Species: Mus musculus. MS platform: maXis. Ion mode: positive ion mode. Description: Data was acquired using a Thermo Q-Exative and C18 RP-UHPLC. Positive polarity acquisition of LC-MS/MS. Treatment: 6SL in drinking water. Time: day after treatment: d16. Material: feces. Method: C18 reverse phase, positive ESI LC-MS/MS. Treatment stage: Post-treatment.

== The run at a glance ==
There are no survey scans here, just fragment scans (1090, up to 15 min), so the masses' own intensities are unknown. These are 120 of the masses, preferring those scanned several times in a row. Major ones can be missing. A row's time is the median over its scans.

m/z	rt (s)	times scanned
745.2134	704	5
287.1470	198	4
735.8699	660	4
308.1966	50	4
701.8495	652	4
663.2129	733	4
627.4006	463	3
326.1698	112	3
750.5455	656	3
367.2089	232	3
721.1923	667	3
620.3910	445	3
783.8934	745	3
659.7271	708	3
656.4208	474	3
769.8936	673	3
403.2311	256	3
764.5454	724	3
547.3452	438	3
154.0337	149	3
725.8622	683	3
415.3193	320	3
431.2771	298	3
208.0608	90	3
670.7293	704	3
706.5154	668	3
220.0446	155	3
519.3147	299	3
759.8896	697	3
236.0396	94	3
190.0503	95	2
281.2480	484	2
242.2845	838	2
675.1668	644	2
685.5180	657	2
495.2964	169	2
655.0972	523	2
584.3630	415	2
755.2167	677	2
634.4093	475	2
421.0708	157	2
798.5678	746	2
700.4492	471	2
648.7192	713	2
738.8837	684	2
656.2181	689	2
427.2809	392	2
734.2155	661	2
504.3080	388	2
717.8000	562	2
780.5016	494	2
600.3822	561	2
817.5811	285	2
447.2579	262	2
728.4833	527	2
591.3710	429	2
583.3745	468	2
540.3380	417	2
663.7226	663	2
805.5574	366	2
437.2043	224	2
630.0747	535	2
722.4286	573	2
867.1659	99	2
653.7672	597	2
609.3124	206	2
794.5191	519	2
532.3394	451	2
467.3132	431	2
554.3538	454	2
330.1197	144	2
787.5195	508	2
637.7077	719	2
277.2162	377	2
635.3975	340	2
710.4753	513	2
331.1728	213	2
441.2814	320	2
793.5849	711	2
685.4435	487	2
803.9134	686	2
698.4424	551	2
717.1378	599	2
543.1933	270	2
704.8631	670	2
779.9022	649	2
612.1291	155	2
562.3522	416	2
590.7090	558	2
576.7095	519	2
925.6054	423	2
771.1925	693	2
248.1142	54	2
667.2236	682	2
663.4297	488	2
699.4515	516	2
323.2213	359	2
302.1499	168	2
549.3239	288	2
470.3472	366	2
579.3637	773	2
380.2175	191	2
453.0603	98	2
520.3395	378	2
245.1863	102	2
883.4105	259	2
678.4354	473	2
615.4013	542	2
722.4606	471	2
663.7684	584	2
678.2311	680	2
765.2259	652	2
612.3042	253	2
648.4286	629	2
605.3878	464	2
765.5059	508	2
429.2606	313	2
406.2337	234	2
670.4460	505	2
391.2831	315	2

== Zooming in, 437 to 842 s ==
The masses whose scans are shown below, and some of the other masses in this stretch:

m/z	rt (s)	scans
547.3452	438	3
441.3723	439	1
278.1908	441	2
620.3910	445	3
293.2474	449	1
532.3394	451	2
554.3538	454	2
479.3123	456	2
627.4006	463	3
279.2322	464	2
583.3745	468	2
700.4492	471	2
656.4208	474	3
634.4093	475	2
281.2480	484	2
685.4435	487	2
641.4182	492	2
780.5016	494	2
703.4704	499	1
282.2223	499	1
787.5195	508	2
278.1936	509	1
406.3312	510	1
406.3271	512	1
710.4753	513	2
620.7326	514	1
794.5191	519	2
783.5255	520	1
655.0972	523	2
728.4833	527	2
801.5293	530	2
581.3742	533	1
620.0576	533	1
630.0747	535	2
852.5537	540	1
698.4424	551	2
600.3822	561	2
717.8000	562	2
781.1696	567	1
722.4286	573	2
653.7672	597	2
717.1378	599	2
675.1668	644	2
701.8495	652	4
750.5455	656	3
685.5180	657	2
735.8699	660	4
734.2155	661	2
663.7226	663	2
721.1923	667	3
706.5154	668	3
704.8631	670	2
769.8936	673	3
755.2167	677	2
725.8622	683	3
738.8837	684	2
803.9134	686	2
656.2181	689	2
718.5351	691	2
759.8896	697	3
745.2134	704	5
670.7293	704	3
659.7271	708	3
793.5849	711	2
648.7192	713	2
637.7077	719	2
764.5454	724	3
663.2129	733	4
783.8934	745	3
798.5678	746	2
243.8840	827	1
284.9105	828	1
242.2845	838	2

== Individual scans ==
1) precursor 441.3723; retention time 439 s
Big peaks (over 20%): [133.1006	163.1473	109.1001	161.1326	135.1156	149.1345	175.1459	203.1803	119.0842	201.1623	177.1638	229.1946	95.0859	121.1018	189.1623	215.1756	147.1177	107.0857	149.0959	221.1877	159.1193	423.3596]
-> Composition C30H49O2+; not identified further. (p = 1.00).
Assigned peaks: 423.3596 C30H47O+ (H2O lost) | 229.1946 C17H25+ | 203.1803 C15H23+ | 201.1623 C15H21+ | 189.1623 C14H21+ | 177.1638 C13H21+ | 163.1473 C12H19+ | 161.1326 C12H17+ | 149.0959 C10H13O+ | 135.1156 C10H15+ | 133.1006 C10H13+ | 121.1018 C9H13+ | 109.1001 C8H13+ | 107.0857 C8H11+ | 95.0859 C7H11+

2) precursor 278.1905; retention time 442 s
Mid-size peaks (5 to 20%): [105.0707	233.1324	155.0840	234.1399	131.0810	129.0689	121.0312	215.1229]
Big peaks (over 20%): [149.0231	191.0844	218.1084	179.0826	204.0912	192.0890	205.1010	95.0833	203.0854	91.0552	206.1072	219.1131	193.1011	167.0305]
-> Composition C20H24N+; not identified further. This scan alone may not settle the call. Much of the strong signal is not assigned to this ion.

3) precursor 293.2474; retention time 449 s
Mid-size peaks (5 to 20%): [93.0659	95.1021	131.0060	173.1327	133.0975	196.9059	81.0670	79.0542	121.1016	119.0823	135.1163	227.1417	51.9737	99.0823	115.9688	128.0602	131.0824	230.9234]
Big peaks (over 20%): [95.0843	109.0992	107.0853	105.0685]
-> Composition C19H33O2+; not identified further. Much of the strong signal is not assigned to this ion.

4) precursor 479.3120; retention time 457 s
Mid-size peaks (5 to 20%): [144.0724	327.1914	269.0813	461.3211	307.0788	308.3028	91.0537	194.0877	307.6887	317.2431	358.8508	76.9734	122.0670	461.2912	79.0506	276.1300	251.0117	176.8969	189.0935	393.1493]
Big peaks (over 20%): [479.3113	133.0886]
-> Tentative composition C29H44NaO4+. This scan alone may not settle the call. Much of the strong signal is not assigned to this ion.

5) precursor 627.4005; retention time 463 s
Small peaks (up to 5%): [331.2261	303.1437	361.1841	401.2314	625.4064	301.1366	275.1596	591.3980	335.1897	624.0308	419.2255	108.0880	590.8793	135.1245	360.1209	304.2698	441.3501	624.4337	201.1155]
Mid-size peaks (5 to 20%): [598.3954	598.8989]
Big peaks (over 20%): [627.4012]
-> No confident formula. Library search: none.

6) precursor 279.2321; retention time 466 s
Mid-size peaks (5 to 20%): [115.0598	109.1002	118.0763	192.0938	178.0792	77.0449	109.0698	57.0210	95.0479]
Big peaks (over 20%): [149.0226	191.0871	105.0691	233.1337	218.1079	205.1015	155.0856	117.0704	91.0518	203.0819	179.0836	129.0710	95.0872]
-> Tentative composition C18H31O2+. Much of the strong signal is not assigned to this ion.

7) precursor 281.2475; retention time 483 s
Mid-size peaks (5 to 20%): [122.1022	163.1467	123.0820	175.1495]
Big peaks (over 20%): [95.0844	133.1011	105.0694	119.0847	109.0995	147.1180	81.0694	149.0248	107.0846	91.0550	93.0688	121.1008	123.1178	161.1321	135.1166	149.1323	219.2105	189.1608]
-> Composition C18H33O2+; not identified further. This scan alone may not settle the call. (p = 0.97).
Assigned peaks: 219.2105 C16H27+ (C2H6O2 lost) | 149.1323 C11H17+ | 135.1166 C10H15+ | 133.1011 C10H13+ | 121.1008 C9H13+ | 119.0847 C9H11+ | 107.0846 C8H11+ | 105.0694 C8H9+ | 95.0844 C7H11+ | 93.0688 C7H9+ | 91.0550 C7H7+ | 81.0694 C6H9+

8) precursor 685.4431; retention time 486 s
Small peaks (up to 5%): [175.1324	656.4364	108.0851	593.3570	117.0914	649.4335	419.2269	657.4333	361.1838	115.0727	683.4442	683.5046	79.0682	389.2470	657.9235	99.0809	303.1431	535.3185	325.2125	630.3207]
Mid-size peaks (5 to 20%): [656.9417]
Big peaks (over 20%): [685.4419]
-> Low-mass fragments fit 117.0914 C6H13O2+, 99.0809 C6H11O+. No confident formula. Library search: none.

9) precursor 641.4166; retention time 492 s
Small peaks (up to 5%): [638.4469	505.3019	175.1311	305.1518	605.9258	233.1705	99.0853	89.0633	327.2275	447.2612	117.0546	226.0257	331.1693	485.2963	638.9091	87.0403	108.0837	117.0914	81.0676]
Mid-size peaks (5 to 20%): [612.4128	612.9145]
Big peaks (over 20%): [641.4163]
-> Low-mass fragments fit 117.0914 C6H13O2+, 117.0546 C5H9O3+. No confident formula. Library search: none.

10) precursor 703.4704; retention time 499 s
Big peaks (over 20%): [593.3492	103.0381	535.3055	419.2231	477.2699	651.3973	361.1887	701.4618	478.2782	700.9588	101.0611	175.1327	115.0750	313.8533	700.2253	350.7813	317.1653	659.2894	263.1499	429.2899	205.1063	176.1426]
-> Low-mass fragments fit 103.0381 C4H7O3+. No confident formula. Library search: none.

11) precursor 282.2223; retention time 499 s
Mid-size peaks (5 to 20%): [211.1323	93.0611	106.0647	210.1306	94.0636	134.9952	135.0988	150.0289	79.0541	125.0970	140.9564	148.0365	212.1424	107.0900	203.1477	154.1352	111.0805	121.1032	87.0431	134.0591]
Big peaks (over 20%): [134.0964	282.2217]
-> Tentatively DBDPA, CC(C)(C)c1ccc(Nc2ccc(C(C)(C)C)cc2)cc1 or a related isomer (C20H27N, [M+H]+). (p = 0.56).
Assigned peaks: 282.2217 precursor | 212.1424 C15H18N+ (C5H10 lost) | 134.0964 C9H12N+ | 106.0647 C7H8N+ | 79.0541 C6H7+
Possible structures for C20H27N [M+H]+ (probability): DBDPA, CC(C)(C)c1ccc(Nc2ccc(C(C)(C)C)cc2)cc1 46% | N-phenyl-4-(2,4,4-trimethylpentan-2-yl)aniline, CC(C)(C)CC(C)(C)c1ccc(Nc2ccccc2)cc1 17% | none of these 37%

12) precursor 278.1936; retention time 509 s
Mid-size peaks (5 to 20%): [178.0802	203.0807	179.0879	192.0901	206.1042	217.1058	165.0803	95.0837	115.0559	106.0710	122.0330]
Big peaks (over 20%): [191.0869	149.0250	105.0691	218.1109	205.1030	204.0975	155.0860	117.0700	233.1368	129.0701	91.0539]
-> Low-mass fragments fit 117.0700 C9H9+, 105.0691 C8H9+, 91.0539 C7H7+. Often a marker: 91.0539 (benzyl or tropylium); isomers are possible. No confident formula. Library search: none.

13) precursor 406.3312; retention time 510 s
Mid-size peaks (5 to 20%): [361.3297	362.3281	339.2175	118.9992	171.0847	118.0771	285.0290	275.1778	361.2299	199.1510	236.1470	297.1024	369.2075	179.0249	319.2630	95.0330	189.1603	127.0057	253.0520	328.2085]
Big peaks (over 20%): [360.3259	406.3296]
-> Composition C25H44NO3+; not identified further. (p = 0.97).
Assigned peaks: 406.3296 precursor | 360.3259 C24H42NO+ (CH2O2 lost) | 319.2630 C21H35O2+ (C4H9NO lost)

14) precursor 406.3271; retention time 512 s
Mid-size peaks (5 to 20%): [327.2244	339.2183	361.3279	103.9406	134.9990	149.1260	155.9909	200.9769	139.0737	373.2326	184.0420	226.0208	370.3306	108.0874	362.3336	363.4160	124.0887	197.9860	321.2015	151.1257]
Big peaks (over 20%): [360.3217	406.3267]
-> Tentative composition C23H45NNaO3+. This ion alone may not settle the call.

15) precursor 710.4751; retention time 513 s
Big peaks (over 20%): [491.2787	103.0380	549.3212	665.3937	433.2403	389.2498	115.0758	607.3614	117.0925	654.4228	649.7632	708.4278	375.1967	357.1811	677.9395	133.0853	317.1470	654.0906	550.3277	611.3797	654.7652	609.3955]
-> Low-mass fragments fit 115.0758 C6H11O2+, 103.0380 C4H7O3+. No confident formula. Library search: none.

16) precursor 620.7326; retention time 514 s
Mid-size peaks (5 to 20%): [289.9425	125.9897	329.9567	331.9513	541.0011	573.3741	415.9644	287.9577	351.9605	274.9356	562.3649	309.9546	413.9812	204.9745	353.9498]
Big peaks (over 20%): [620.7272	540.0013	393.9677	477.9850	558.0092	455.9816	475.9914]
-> Likely inorganic or metal-containing ion. (p = 0.80)

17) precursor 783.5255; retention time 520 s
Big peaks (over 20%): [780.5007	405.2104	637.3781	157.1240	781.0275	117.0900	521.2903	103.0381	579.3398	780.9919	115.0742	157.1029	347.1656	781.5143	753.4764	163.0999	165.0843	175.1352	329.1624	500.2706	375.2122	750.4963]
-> Low-mass fragments fit 103.0381 C4H7O3+. No confident formula. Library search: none.

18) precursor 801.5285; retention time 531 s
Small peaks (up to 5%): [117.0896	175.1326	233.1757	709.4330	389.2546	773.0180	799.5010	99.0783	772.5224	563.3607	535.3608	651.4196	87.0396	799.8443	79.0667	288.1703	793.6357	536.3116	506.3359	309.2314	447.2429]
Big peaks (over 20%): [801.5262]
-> No confident formula. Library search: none.

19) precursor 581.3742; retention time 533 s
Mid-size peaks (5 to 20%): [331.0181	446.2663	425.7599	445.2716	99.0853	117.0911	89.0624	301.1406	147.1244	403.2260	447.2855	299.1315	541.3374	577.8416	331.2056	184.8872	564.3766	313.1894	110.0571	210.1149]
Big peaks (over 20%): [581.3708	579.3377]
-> Low-mass fragments fit 147.1244 C5H15N4O+, 117.0911 C6H13O2+. No confident formula. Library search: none.

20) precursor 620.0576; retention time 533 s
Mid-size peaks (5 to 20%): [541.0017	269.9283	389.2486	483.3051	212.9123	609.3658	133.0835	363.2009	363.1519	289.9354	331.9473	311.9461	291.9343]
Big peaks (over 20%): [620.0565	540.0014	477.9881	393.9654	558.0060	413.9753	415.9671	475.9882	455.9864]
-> Likely inorganic or metal-containing ion. This scan alone may not settle the call. (p = 0.78)

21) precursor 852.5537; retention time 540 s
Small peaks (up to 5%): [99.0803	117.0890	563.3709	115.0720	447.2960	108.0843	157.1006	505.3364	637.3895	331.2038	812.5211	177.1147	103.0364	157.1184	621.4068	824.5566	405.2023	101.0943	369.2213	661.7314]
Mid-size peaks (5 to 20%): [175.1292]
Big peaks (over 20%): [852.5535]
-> Losses from the precursor: CO to 824.5566. Low-mass fragments fit 157.1006 C12H13+. No confident formula. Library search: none.

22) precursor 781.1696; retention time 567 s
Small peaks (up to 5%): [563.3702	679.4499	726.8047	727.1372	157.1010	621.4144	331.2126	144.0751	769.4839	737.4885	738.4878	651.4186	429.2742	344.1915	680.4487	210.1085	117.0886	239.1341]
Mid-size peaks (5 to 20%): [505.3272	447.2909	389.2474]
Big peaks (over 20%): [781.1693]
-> Losses from the precursor: 3 H2O to 727.1372. Low-mass fragments fit 157.1010 C12H13+. No confident formula. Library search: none.

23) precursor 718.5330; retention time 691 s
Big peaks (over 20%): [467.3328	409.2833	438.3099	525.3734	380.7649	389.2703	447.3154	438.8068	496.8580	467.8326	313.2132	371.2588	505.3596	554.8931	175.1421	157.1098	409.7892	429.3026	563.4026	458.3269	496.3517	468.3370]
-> Tentative composition C39H77NO8P+. This scan alone may not settle the call.

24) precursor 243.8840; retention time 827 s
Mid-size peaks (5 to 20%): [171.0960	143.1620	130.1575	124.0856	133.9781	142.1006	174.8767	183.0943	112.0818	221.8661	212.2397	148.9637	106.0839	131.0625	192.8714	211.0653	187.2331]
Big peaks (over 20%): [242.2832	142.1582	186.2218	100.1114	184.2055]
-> No confident formula. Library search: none.

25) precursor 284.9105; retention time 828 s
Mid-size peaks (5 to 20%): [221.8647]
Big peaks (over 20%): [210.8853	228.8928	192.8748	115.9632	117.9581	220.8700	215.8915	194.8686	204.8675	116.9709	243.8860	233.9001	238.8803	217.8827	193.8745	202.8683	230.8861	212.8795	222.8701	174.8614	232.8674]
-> Likely inorganic or metal-containing ion. (p = 0.80)

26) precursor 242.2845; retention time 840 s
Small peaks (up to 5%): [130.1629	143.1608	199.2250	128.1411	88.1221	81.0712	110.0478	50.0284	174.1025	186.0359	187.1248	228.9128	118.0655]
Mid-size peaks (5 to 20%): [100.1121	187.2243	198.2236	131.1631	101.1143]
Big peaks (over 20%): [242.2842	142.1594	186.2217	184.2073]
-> Composition C16H36N+; not identified further. This scan alone may not settle the call. (p = 0.98).
Assigned peaks: 242.2842 precursor | 186.2217 C12H28N+ (C4H8 lost) | 142.1594 C9H20N+ | 100.1121 C6H14N+

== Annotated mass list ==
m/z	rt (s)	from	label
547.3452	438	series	probably an ethoxylated polymer, one of a series with steps of C2H4O
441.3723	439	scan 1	C30H49O2+
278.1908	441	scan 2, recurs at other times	probably C20H24N+ (the spectrum may be mixed) (perhaps background, or a peak's tail)
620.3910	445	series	probably an ethoxylated polymer, one of a series with steps of C2H4O
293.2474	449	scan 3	probably C19H33O2+ (the spectrum may be mixed)
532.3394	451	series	probably an ethoxylated polymer, one of a series with steps of C2H4O
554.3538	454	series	probably an ethoxylated polymer, one of a series with steps of C2H4O
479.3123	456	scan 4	tentatively C29H44NaO4+ (the spectrum may be mixed)
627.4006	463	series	probably an ethoxylated polymer, one of a series with steps of C2H4O
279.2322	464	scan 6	tentatively C18H31O2+ (the spectrum may be mixed)
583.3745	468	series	probably an ethoxylated polymer, one of a series with steps of C2H4O
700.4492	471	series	probably an ethoxylated polymer, one of a series with steps of C2H4O
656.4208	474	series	probably an ethoxylated polymer, one of a series with steps of C2H4O
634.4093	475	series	probably an ethoxylated polymer, one of a series with steps of C2H4O
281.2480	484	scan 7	probably C18H33O2+
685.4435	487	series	probably an ethoxylated polymer, one of a series with steps of C2H4O
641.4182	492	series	probably an ethoxylated polymer, one of a series with steps of C2H4O
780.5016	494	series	probably an ethoxylated polymer, one of a series with steps of C2H4O
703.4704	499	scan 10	unassigned
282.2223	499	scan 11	tentatively DBDPA or an isomer, C20H27N [M+H]+, usually a lab contaminant
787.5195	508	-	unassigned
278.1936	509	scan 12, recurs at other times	unassigned (perhaps background, or a peak's tail)
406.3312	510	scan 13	C25H44NO3+
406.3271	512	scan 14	tentatively C23H45NNaO3+
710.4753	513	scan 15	unassigned
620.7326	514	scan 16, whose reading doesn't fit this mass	unassigned
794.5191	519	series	probably an ethoxylated polymer, one of a series with steps of C2H4O
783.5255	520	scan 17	unassigned
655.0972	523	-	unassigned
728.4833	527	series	probably an ethoxylated polymer, one of a series with steps of C2H4O
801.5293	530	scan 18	unassigned
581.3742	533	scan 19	unassigned
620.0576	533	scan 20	probably an inorganic or metal-containing ion
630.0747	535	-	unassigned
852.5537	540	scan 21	unassigned
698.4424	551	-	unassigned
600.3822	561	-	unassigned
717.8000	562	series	probably an ethoxylated polymer, one of a series with steps of C2H4O
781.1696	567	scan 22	unassigned
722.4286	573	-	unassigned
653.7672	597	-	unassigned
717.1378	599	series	probably an ethoxylated polymer, one of a series with steps of C2H4O
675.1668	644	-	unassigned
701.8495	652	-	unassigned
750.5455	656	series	probably an ethoxylated polymer, one of a series with steps of C2H4O
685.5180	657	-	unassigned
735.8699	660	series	probably an ethoxylated polymer, one of a series with steps of C2H4O
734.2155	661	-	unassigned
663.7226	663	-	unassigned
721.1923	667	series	probably an ethoxylated polymer, one of a series with steps of C2H4O
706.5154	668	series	probably an ethoxylated polymer, one of a series with steps of C2H4O
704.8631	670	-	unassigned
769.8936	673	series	probably an ethoxylated polymer, one of a series with steps of C2H4O
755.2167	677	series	probably an ethoxylated polymer, one of a series with steps of C2H4O
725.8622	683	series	probably an ethoxylated polymer, one of a series with steps of C2H4O
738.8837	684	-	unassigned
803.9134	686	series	probably an ethoxylated polymer, one of a series with steps of C2H4O
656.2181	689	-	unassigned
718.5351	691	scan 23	tentatively C39H77NO8P+
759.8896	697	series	probably an ethoxylated polymer, one of a series with steps of C2H4O
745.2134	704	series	probably an ethoxylated polymer, one of a series with steps of C2H4O
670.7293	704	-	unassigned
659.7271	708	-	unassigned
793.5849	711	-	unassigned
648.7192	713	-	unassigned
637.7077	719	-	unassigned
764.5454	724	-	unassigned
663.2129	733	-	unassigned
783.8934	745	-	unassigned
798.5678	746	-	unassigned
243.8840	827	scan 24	unassigned
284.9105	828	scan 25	probably an inorganic or metal-containing ion
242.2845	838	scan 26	probably C16H36N+